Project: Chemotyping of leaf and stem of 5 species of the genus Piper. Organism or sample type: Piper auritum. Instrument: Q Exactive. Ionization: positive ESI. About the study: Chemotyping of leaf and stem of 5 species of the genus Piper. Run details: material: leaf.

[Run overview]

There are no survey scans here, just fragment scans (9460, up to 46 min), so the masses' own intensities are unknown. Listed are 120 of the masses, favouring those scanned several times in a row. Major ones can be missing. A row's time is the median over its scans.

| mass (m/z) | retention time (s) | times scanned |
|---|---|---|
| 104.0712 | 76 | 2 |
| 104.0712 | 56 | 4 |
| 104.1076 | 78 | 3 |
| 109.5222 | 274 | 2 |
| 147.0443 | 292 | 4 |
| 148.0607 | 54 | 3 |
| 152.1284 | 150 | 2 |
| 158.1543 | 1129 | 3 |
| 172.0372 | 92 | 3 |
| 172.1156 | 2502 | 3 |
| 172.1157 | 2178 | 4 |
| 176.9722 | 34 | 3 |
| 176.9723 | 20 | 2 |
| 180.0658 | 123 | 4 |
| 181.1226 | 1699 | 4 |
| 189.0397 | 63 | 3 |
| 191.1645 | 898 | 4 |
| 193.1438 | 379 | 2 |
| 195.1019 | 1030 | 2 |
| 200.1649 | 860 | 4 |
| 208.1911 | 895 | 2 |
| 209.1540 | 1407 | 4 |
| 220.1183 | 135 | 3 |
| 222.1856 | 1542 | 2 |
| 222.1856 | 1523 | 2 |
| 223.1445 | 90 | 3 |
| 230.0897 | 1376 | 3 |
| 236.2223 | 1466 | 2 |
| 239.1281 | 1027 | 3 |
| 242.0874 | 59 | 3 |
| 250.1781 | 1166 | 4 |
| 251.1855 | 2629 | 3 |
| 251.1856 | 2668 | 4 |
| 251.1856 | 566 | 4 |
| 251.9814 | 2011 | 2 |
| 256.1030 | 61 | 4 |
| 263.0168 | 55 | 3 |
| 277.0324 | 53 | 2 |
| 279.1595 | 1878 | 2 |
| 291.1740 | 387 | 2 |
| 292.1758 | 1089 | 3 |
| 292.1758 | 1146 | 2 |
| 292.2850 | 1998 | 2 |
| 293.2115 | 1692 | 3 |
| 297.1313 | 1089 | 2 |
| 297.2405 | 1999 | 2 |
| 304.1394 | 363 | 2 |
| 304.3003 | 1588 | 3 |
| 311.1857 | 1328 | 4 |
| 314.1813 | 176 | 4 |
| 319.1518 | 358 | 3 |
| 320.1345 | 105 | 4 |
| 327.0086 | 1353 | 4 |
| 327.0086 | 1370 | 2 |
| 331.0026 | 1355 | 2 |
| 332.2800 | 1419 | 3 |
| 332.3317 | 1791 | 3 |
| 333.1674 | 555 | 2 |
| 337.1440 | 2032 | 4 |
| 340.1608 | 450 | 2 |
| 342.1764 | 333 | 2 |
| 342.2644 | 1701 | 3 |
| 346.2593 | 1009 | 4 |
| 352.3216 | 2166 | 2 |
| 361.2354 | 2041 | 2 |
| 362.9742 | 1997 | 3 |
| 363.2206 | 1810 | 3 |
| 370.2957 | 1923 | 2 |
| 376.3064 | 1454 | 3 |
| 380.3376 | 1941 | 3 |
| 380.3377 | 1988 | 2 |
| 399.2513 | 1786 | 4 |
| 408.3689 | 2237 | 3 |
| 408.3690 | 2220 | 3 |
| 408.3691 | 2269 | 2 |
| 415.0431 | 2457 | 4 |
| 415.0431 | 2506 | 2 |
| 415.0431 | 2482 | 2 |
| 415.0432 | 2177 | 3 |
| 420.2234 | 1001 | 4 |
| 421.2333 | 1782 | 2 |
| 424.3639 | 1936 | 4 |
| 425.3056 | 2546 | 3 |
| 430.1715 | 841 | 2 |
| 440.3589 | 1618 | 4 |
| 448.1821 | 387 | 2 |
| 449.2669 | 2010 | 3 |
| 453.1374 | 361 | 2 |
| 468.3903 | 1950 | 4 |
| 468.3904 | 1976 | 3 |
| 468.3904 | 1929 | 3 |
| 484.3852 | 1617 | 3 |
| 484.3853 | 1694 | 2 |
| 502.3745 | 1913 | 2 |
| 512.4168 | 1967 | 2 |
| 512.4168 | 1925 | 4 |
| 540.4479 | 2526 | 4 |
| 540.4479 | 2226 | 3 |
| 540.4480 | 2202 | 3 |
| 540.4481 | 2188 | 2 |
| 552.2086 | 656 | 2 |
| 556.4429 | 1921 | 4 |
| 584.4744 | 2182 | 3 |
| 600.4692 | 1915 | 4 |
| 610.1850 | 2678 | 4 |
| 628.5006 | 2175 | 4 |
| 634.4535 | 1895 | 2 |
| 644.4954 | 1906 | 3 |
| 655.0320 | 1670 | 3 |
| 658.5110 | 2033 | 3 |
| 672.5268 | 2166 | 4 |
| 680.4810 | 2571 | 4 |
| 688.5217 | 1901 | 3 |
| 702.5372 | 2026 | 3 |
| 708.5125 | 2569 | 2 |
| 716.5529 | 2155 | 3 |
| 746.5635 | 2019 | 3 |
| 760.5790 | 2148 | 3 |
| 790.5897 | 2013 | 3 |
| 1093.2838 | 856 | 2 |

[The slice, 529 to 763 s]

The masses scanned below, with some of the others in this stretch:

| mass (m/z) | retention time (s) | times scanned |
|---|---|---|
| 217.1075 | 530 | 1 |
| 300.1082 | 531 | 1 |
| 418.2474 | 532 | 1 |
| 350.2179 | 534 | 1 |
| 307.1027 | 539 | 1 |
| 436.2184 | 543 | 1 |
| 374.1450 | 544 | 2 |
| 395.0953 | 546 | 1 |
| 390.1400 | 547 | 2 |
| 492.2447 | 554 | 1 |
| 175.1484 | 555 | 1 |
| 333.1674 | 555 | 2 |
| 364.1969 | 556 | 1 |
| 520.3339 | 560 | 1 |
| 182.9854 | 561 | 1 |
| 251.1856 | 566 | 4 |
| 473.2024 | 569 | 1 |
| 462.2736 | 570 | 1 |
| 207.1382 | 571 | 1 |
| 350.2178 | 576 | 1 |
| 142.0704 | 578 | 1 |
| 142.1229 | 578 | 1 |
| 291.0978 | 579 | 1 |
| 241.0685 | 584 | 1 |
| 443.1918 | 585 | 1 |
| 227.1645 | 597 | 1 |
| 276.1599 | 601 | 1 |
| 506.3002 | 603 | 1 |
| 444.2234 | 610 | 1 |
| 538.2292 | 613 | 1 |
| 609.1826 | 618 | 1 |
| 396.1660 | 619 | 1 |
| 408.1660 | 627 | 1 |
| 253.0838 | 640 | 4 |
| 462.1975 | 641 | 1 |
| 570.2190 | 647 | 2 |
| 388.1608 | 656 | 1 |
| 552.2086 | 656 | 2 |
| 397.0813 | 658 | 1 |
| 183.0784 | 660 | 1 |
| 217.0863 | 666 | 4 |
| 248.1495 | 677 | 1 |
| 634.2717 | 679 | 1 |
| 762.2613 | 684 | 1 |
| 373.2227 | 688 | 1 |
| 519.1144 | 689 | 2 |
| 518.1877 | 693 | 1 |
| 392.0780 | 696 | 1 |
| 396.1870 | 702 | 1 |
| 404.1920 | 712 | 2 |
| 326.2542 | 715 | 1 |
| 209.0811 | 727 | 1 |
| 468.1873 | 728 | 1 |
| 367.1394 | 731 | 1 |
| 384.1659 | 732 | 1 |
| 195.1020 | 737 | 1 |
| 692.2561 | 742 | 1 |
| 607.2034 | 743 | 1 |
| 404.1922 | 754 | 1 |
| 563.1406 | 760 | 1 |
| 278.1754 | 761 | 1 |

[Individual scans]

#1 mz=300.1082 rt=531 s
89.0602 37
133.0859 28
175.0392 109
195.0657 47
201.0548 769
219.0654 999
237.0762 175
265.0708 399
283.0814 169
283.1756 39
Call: C13H18NO7+; most likely C13H14O7 as [M+NH4]+. No structure assigned.
Assigned peaks: m/z 283.0814 C13H15O7+ (loss of NH3) | m/z 265.0708 C13H13O6+ (loss of H2O + NH3) | m/z 237.0762 C12H13O5+ (loss of CH5NO2) | m/z 219.0654 C12H11O4+ | m/z 201.0548 C12H9O3+ | m/z 195.0657 C10H11O4+ | m/z 175.0392 C10H7O3+

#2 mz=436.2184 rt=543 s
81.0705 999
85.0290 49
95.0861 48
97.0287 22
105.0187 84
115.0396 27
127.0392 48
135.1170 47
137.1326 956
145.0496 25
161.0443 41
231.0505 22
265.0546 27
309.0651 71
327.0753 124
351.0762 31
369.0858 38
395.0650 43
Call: Ion formula probably C19H34NO10+. This spectrum alone may not be enough to confirm it.
Assigned peaks: m/z 161.0443 C6H9O5+ | m/z 137.1326 C10H17+ | m/z 135.1170 C10H15+ | m/z 127.0392 C6H7O3+ | m/z 105.0187 C3H5O4+ | m/z 95.0861 C7H11+ | m/z 85.0290 C4H5O2+ | m/z 81.0705 C6H9+

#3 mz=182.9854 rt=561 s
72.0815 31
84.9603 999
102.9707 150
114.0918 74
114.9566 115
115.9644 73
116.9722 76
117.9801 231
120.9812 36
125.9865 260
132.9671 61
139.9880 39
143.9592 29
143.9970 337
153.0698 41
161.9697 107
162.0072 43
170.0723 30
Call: Reads as inorganic or metal-containing ion.

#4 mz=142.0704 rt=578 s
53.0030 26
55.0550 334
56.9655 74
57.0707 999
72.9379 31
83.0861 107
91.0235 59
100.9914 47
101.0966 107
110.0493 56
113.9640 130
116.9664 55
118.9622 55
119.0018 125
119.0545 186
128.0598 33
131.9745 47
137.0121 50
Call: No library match. No confident formula. By mass alone: 83.0861 C6H11+.

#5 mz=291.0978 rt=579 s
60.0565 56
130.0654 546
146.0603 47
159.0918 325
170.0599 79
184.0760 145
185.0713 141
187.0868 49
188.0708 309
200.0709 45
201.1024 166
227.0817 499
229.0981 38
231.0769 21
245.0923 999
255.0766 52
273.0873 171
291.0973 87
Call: [M+H]+ of C14H14N2O5; best candidate, uncertain: Malonyltryptophan, O=C(O)CC(=O)NC(Cc1c[nH]c2ccccc12)C(=O)O.
Assigned peaks: m/z 291.0973 C14H15N2O5+ (precursor) | m/z 273.0873 C14H13N2O4+ (loss of H2O) | m/z 255.0766 C14H11N2O3+ (loss of 2 H2O) | m/z 245.0923 C13H13N2O3+ (loss of CH2O2) | m/z 227.0817 C13H11N2O2+ (loss of CH2O2 + H2O) | m/z 201.1024 C12H13N2O+ (loss of C2H2O4) | m/z 200.0709 C12H10NO2+ (loss of C2H5NO3) | m/z 188.0708 C11H10NO2+ | m/z 187.0868 C11H11N2O+ | m/z 185.0713 C11H9N2O+ | m/z 184.0760 C12H10NO+ | m/z 170.0599 C11H8NO+ | m/z 159.0918 C10H11N2+ | m/z 146.0603 C9H8NO+ | m/z 130.0654 C9H8N+
Ranked candidates for C14H14N2O5 [M+H]+: Malonyltryptophan, O=C(O)CC(=O)NC(Cc1c[nH]c2ccccc12)C(=O)O, p=0.67 | other, p=0.33

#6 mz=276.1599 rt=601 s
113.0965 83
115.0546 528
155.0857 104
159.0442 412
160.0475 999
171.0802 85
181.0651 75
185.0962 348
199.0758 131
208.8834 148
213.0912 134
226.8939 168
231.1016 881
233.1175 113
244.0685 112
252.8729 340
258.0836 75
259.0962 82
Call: Ion formula C16H22NO3+; adduct and structure open.
Assigned peaks: m/z 233.1175 C14H17O3+ (loss of C2H5N) | m/z 231.1016 C14H15O3+ (loss of C2H7N) | m/z 213.0912 C14H13O2+ | m/z 199.0758 C13H11O2+ | m/z 185.0962 C13H13O+ (loss of C3H9NO2) | m/z 181.0651 C13H9O+ | m/z 171.0802 C12H11O+ | m/z 159.0442 C10H7O2+ | m/z 155.0857 C12H11+ | m/z 115.0546 C9H7+ | m/z 113.0965 C7H13O+

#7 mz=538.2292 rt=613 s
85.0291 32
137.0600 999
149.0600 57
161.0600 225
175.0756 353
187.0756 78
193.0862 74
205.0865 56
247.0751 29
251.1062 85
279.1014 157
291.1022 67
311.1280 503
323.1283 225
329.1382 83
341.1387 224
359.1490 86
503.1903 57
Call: Tentatively COc1cc(C2Oc3c(OC)cc(C=CCO)cc3C2COC2OC(CO)C(O)C(O)C2O)ccc1O or a related isomer (C26H32O11, [M+NH4]+). Class: 2-arylbenzofuran flavonoids.
Assigned peaks: m/z 359.1490 C20H23O6+ | m/z 341.1387 C20H21O5+ | m/z 329.1382 C19H21O5+ | m/z 311.1280 C19H19O4+ | m/z 291.1022 C19H15O3+ | m/z 279.1014 C18H15O3+ | m/z 251.1062 C17H15O2+ | m/z 205.0865 C12H13O3+ | m/z 193.0862 C11H13O3+ | m/z 187.0756 C12H11O2+ | m/z 175.0756 C11H11O2+ | m/z 161.0600 C10H9O2+ | m/z 149.0600 C9H9O2+ | m/z 137.0600 C8H9O2+

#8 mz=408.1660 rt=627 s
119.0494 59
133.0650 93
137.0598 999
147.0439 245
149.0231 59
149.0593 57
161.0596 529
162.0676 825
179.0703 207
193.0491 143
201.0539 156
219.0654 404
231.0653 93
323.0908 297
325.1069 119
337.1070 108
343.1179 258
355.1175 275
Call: Tentatively Erythro-guaiacylglycerol-, COc1cc(C(O)C(CO)Oc2ccc(C=CC(=O)O)cc2OC)ccc1O or a related isomer (C20H22O8, [M+NH4]+).
Assigned peaks: m/z 355.1175 C20H19O6+ (loss of 2 H2O + NH3) | m/z 343.1179 C19H19O6+ | m/z 337.1070 C20H17O5+ | m/z 325.1069 C19H17O5+ | m/z 231.0653 C13H11O4+ | m/z 219.0654 C12H11O4+ | m/z 201.0539 C12H9O3+ | m/z 193.0491 C10H9O4+ | m/z 179.0703 C10H11O3+ | m/z 162.0676 C10H10O2+• | m/z 161.0596 C10H9O2+ | m/z 149.0593 C9H9O2+ | m/z 149.0231 C8H5O3+ | m/z 147.0439 C9H7O2+ | m/z 137.0598 C8H9O2+ | m/z 133.0650 C9H9O+ | m/z 119.0494 C8H7O+
Ranked candidates for C20H22O8 [M+NH4]+: Erythro-guaiacylglycerol-, COc1cc(C(O)C(CO)Oc2ccc(C=CC(=O)O)cc2OC)ccc1O, p=0.36 | COc1cc(C2Oc3cc(CCC(=O)O)cc(OC)c3OC2CO)ccc1O (in silico), p=0.03 | other, p=0.61

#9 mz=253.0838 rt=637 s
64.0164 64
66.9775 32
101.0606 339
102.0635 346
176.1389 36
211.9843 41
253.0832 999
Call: Ion formula C14H14NaO3+; adduct and structure open. This ion alone may not settle the call.

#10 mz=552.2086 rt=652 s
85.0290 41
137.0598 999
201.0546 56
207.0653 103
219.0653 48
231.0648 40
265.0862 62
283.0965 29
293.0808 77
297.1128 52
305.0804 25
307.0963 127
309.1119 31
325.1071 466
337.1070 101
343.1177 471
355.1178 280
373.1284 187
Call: Tentatively Aegineoside, COc1cc(C2Oc3c(OC)cc(C=CC(=O)O)cc3C2CO)ccc1OC1OC(CO)C(O)C(O)C1O or a related isomer (C26H30O12, [M+NH4]+).
Assigned peaks: m/z 373.1284 C20H21O7+ | m/z 355.1178 C20H19O6+ | m/z 343.1177 C19H19O6+ | m/z 325.1071 C19H17O5+ | m/z 297.1128 C18H17O4+ | m/z 293.0808 C18H13O4+ | m/z 265.0862 C17H13O3+ | m/z 219.0653 C12H11O4+ | m/z 207.0653 C11H11O4+ | m/z 201.0546 C12H9O3+ | m/z 137.0598 C8H9O2+ | m/z 85.0290 C4H5O2+

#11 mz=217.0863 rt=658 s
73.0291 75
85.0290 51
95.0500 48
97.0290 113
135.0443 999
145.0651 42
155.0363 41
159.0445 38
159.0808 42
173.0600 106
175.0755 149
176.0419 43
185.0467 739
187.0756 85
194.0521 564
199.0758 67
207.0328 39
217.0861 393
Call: Ion formula probably C13H13O3+. This spectrum alone may not be enough to confirm it.
Assigned peaks: m/z 217.0861 C13H13O3+ (precursor) | m/z 199.0758 C13H11O2+ (loss of H2O) | m/z 187.0756 C12H11O2+ (loss of CH2O) | m/z 175.0755 C11H11O2+ (loss of C2H2O) | m/z 173.0600 C11H9O2+ (loss of C2H4O) | m/z 159.0808 C11H11O+ (loss of C2H2O2) | m/z 145.0651 C10H9O+ (loss of C3H4O2) | m/z 135.0443 C8H7O2+ (loss of C5H6O) | m/z 97.0290 C5H5O2+ | m/z 95.0500 C6H7O+ | m/z 85.0290 C4H5O2+ | m/z 73.0291 C3H5O2+
Ranked candidates: 6-(1,3-benzodioxol-5-yl)hex-5-enoic acid, O=C(O)CCCC=Cc1ccc2c(c1)OCO2 as [M+H-H2O]+, p=0.29 | 6-(3,4-Methylenedioxyphenyl)-3,5-hexadien-2-one, CC(=O)C=CC=Cc1ccc2c(c1)OCO2 as [M+H]+, p=0.19 | 4-(1,3-benzodioxol-5-yl)cyclohex-3-en-1-one, O=C1CC=C(c2ccc3c(c2)OCO3)CC1 as [M+H]+, p=0.03 | other, p=0.49

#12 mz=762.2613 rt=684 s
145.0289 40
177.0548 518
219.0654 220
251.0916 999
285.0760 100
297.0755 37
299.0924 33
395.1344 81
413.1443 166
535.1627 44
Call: Ion formula probably C36H44NO17+.
Assigned peaks: m/z 413.1443 C19H25O10+ | m/z 395.1344 C19H23O9+ | m/z 285.0760 C16H13O5+ | m/z 251.0916 C13H15O5+ | m/z 219.0654 C12H11O4+ | m/z 177.0548 C10H9O3+ | m/z 145.0289 C9H5O2+

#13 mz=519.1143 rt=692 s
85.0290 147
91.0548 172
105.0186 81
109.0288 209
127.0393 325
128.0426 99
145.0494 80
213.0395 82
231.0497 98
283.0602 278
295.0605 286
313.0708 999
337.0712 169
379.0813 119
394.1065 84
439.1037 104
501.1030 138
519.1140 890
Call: C24H23O13+; most likely C24H22O13 as [M+H]+. No structure assigned.
Assigned peaks: m/z 519.1140 C24H23O13+ (precursor) | m/z 501.1030 C24H21O12+ (loss of H2O) | m/z 439.1037 C23H19O9+ (loss of CH4O4) | m/z 379.0813 C21H15O7+ | m/z 337.0712 C19H13O6+ | m/z 313.0708 C17H13O6+ | m/z 295.0605 C17H11O5+ | m/z 283.0602 C16H11O5+ | m/z 231.0497 C9H11O7+ | m/z 213.0395 C9H9O6+ | m/z 145.0494 C6H9O4+ | m/z 127.0393 C6H7O3+ | m/z 109.0288 C6H5O2+ | m/z 105.0186 C3H5O4+ | m/z 91.0548 C7H7+ | m/z 85.0290 C4H5O2+

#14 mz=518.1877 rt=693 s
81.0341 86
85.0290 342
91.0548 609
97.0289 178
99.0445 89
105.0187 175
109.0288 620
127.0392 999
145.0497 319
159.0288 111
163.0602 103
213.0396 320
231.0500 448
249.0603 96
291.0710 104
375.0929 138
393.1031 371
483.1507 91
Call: C22H32NO13+; most likely C22H28O13 as [M+NH4]+. No structure assigned.
Assigned peaks: m/z 483.1507 C22H27O12+ (loss of H2O + NH3) | m/z 393.1031 C15H21O12+ | m/z 375.0929 C15H19O11+ | m/z 291.0710 C11H15O9+ | m/z 249.0603 C9H13O8+ | m/z 231.0500 C9H11O7+ | m/z 213.0396 C9H9O6+ | m/z 163.0602 C6H11O5+ | m/z 159.0288 C6H7O5+ | m/z 145.0497 C6H9O4+ | m/z 127.0392 C6H7O3+ | m/z 109.0288 C6H5O2+ | m/z 105.0187 C3H5O4+ | m/z 99.0445 C5H7O2+ | m/z 97.0289 C5H5O2+ | m/z 91.0548 C7H7+ | m/z 85.0290 C4H5O2+ | m/z 81.0341 C5H5O+

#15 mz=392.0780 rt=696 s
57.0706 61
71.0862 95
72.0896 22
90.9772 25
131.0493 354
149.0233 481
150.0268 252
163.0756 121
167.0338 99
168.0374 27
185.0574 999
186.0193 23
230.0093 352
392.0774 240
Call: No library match. No confident formula.

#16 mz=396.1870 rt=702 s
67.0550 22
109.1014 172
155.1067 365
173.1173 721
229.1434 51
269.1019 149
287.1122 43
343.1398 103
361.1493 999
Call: C16H30NO10+; most likely C16H26O10 as [M+NH4]+. No structure assigned.
Assigned peaks: m/z 361.1493 C16H25O9+ (loss of H2O + NH3) | m/z 343.1398 C16H23O8+ (loss of 2 H2O + NH3) | m/z 287.1122 C13H19O7+ | m/z 269.1019 C13H17O6+ | m/z 229.1434 C12H21O4+ | m/z 173.1173 C9H17O3+ | m/z 155.1067 C9H15O2+ | m/z 109.1014 C8H13+

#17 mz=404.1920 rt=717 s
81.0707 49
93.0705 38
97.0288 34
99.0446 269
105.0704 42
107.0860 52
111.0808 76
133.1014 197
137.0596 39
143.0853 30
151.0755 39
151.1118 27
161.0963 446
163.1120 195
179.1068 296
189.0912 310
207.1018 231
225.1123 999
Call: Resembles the [M+NH4]+ spectrum of Deoxyloganic acid (Not validated) (CC1CCC2C(C(=O)O)=COC(OC3OC(CO)C(O)C(O)C3O)C12, m/z 378.1759); the precursor differs by +C2H2. 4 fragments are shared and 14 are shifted. Likely C18H26O9, observed as [M+NH4]+. The link is tentative.
Assigned peaks: m/z 225.1123 C12H17O4+ | m/z 207.1018 C12H15O3+ | m/z 189.0912 C12H13O2+ | m/z 179.1068 C11H15O2+ | m/z 163.1120 C11H15O+ | m/z 161.0963 C11H13O+ | m/z 151.0755 C9H11O2+ | m/z 143.0853 C11H11+ | m/z 133.1014 C10H13+ | m/z 111.0808 C7H11O+ | m/z 107.0860 C8H11+ | m/z 105.0704 C8H9+ | m/z 97.0288 C5H5O2+ | m/z 93.0705 C7H9+ | m/z 81.0707 C6H9+

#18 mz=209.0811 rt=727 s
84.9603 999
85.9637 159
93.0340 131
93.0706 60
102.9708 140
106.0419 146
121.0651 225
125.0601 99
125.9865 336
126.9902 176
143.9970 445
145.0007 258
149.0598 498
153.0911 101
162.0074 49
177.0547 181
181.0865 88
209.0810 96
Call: Ion formula C11H13O4+; adduct and structure open. Much of the strong signal is not assigned to this ion.

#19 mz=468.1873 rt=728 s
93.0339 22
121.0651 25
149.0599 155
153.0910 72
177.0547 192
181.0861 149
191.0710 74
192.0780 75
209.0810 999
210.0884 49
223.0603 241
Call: C22H30NO10+; most likely C22H26O10 as [M+NH4]+. No structure assigned.
Assigned peaks: m/z 223.0603 C11H11O5+ | m/z 209.0810 C11H13O4+ | m/z 191.0710 C11H11O3+ | m/z 181.0861 C10H13O3+ | m/z 177.0547 C10H9O3+ | m/z 153.0910 C9H13O2+ | m/z 149.0599 C9H9O2+

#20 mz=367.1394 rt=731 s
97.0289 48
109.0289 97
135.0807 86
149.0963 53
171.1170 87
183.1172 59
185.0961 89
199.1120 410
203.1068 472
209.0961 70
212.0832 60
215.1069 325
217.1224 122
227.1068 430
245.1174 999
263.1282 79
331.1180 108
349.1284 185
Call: C18H23O8+; most likely C18H22O8 as [M+H]+. No structure assigned.
Assigned peaks: m/z 349.1284 C18H21O7+ (loss of H2O) | m/z 331.1180 C18H19O6+ (loss of 2 H2O) | m/z 263.1282 C15H19O4+ | m/z 245.1174 C15H17O3+ | m/z 227.1068 C15H15O2+ | m/z 217.1224 C14H17O2+ | m/z 215.1069 C14H15O2+ | m/z 209.0961 C15H13O+ | m/z 203.1068 C13H15O2+ | m/z 199.1120 C14H15O+ | m/z 185.0961 C13H13O+ | m/z 183.1172 C14H15+ | m/z 171.1170 C13H15+ | m/z 149.0963 C10H13O+ | m/z 135.0807 C9H11O+ | m/z 109.0289 C6H5O2+ | m/z 97.0289 C5H5O2+

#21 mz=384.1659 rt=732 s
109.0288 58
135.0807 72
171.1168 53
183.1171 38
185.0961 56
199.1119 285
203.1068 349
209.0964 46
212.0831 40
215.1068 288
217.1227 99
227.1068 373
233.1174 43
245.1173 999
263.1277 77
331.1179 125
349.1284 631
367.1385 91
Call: Appears at about the same time as scan 20, and the two masses fit one molecule, C18H22O8, as [M+H]+ there and [M+NH4]+ here. The ion is then C18H26NO8+.
Assigned peaks: m/z 367.1385 C18H23O8+ (loss of NH3) | m/z 349.1284 C18H21O7+ (loss of H2O + NH3) | m/z 331.1179 C18H19O6+ (loss of 2 H2O + NH3) | m/z 263.1277 C15H19O4+ | m/z 245.1173 C15H17O3+ | m/z 233.1174 C14H17O3+ | m/z 227.1068 C15H15O2+ | m/z 217.1227 C14H17O2+ | m/z 215.1068 C14H15O2+ | m/z 209.0964 C15H13O+ | m/z 203.1068 C13H15O2+ | m/z 199.1119 C14H15O+ | m/z 185.0961 C13H13O+ | m/z 171.1168 C13H15+ | m/z 135.0807 C9H11O+ | m/z 109.0288 C6H5O2+

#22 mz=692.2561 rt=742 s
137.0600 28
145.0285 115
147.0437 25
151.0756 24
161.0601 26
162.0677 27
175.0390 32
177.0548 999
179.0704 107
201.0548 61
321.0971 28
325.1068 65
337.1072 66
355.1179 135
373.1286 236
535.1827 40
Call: C33H42NO15+; most likely C33H38O15 as [M+NH4]+. No structure assigned.
Assigned peaks: m/z 535.1827 C26H31O12+ | m/z 373.1286 C20H21O7+ | m/z 355.1179 C20H19O6+ | m/z 337.1072 C20H17O5+ | m/z 325.1068 C19H17O5+ | m/z 201.0548 C12H9O3+ | m/z 179.0704 C10H11O3+ | m/z 177.0548 C10H9O3+ | m/z 145.0285 C9H5O2+

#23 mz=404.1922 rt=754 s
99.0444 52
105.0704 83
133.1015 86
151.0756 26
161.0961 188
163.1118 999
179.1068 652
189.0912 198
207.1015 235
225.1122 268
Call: C18H30NO9+; most likely C18H26O9 as [M+NH4]+. No structure assigned.
Assigned peaks: m/z 225.1122 C12H17O4+ | m/z 207.1015 C12H15O3+ | m/z 189.0912 C12H13O2+ | m/z 179.1068 C11H15O2+ | m/z 163.1118 C11H15O+ | m/z 161.0961 C11H13O+ | m/z 133.1015 C10H13+ | m/z 105.0704 C8H9+ | m/z 99.0444 C5H7O2+

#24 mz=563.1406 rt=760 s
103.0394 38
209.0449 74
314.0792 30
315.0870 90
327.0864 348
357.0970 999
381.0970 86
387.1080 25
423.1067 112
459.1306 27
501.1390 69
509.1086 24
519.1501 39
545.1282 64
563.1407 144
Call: C26H27O14+; most likely C26H26O14 as [M+H]+. No structure assigned.
Assigned peaks: m/z 563.1407 C26H27O14+ (precursor) | m/z 545.1282 C26H25O13+ (loss of H2O) | m/z 501.1390 C25H25O11+ (loss of CH2O3) | m/z 423.1067 C23H19O8+ | m/z 381.0970 C21H17O7+ | m/z 357.0970 C19H17O7+ | m/z 327.0864 C18H15O6+ | m/z 315.0870 C17H15O6+ | m/z 209.0449 C10H9O5+

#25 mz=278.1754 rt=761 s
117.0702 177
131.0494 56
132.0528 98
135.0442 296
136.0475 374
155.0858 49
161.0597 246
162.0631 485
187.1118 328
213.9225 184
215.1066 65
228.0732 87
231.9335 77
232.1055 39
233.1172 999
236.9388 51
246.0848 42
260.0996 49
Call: Ion formula probably C16H24NO3+.
Assigned peaks: m/z 233.1172 C14H17O3+ (loss of C2H7N) | m/z 215.1066 C14H15O2+ | m/z 187.1118 C13H15O+ (loss of C3H9NO2) | m/z 161.0597 C10H9O2+ | m/z 135.0442 C8H7O2+ | m/z 131.0494 C9H7O+ | m/z 117.0702 C9H9+

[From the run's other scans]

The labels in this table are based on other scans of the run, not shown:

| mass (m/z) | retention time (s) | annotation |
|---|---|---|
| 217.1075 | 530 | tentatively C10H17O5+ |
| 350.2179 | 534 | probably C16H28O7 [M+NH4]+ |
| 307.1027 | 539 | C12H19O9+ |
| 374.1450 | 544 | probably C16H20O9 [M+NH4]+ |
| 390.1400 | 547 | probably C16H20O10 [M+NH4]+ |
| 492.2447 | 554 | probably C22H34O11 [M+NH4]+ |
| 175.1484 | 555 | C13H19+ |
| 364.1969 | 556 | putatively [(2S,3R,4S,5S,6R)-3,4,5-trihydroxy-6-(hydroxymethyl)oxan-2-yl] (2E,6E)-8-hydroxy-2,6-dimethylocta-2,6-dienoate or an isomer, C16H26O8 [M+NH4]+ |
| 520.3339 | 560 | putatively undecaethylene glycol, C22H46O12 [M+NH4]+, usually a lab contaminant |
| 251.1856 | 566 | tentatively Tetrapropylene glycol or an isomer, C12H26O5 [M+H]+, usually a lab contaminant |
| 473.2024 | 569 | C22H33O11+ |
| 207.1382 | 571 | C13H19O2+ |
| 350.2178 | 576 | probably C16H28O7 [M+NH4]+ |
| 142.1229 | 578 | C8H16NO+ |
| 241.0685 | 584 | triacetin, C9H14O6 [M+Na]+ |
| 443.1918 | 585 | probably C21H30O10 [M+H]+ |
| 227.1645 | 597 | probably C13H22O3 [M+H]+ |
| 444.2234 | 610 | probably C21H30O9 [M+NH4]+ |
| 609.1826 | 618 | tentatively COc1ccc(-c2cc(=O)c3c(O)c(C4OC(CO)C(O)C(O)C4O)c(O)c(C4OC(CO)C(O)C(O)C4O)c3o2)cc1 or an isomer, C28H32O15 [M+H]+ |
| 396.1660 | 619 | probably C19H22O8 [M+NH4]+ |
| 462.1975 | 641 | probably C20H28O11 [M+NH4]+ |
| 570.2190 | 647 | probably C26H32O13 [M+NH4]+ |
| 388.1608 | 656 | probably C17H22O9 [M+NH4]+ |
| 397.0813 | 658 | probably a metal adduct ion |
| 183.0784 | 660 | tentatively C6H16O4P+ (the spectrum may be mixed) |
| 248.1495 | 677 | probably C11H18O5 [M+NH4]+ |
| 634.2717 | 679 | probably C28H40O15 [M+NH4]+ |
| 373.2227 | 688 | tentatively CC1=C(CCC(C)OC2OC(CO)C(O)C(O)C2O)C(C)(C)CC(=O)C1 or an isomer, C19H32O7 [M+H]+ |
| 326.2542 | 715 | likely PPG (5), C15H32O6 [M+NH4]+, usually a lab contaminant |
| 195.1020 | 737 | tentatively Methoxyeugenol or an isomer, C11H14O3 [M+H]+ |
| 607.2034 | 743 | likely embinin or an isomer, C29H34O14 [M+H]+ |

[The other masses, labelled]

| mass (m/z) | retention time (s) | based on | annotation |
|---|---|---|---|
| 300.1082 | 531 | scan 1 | probably C13H14O7 [M+NH4]+ |
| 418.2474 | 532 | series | probably a PEG-type polymer or detergent, one of a series 44.026 Da apart in neutral mass |
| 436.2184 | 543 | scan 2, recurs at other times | tentatively C19H34NO10+ (perhaps background, or a peak's tail) |
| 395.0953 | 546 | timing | probably [M+Na]+ of the molecule that gives 390.1400 (C16H20O10) |
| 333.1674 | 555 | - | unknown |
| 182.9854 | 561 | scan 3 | probably an inorganic or metal-containing ion |
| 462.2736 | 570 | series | probably a PEG-type polymer or detergent, one of a series 44.026 Da apart in neutral mass |
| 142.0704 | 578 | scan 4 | unknown |
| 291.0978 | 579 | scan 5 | tentatively Malonyltryptophan, C14H14N2O5 [M+H]+ |
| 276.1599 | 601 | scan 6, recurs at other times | C16H22NO3+ (perhaps background, or a peak's tail) |
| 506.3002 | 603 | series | probably a PEG-type polymer or detergent, one of a series 44.026 Da apart in neutral mass |
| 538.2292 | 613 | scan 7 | tentatively COc1cc(C2Oc3c(OC)cc(C=CCO)cc3C2COC2OC(CO)C(O)C(O)C2O)ccc1O or an isomer, C26H32O11 [M+NH4]+ |
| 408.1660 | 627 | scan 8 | tentatively Erythro-guaiacylglycerol- or an isomer, C20H22O8 [M+NH4]+ |
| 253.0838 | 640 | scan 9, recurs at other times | probably C14H14NaO3+ (perhaps background, or a peak's tail) |
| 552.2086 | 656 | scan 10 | tentatively Aegineoside or an isomer, C26H30O12 [M+NH4]+ |
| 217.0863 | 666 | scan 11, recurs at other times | tentatively C13H13O3+ (perhaps background, or a peak's tail) |
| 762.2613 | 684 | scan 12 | tentatively C36H44NO17+ |
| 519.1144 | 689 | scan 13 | probably C24H22O13 [M+H]+ |
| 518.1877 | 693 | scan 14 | probably C22H28O13 [M+NH4]+ |
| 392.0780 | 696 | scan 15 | unknown |
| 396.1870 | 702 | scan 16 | probably C16H26O10 [M+NH4]+ |
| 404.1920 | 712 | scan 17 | probably C18H26O9 [M+NH4]+ |
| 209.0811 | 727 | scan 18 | probably C11H13O4+ (the spectrum may be mixed) |
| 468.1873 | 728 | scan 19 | probably C22H26O10 [M+NH4]+ |
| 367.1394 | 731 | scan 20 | probably C18H22O8 [M+H]+ |
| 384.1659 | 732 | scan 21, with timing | probably [M+NH4]+ of the molecule that gives 367.1394 (C18H22O8) |
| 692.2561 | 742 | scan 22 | probably C33H38O15 [M+NH4]+ |
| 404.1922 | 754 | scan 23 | probably C18H26O9 [M+NH4]+ |
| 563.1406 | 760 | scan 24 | probably C26H26O14 [M+H]+ |
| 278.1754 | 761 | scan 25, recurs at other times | tentatively C16H24NO3+ (perhaps background, or a peak's tail) |

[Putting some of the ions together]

- At 547 s, 2 masses probably come from one molecule, C16H20O10: 390.1400 [M+NH4]+ and 395.0953 [M+Na]+.
- At 731 s, 2 masses probably come from one molecule, C18H22O8: 367.1394 [M+H]+ and 384.1659 [M+NH4]+.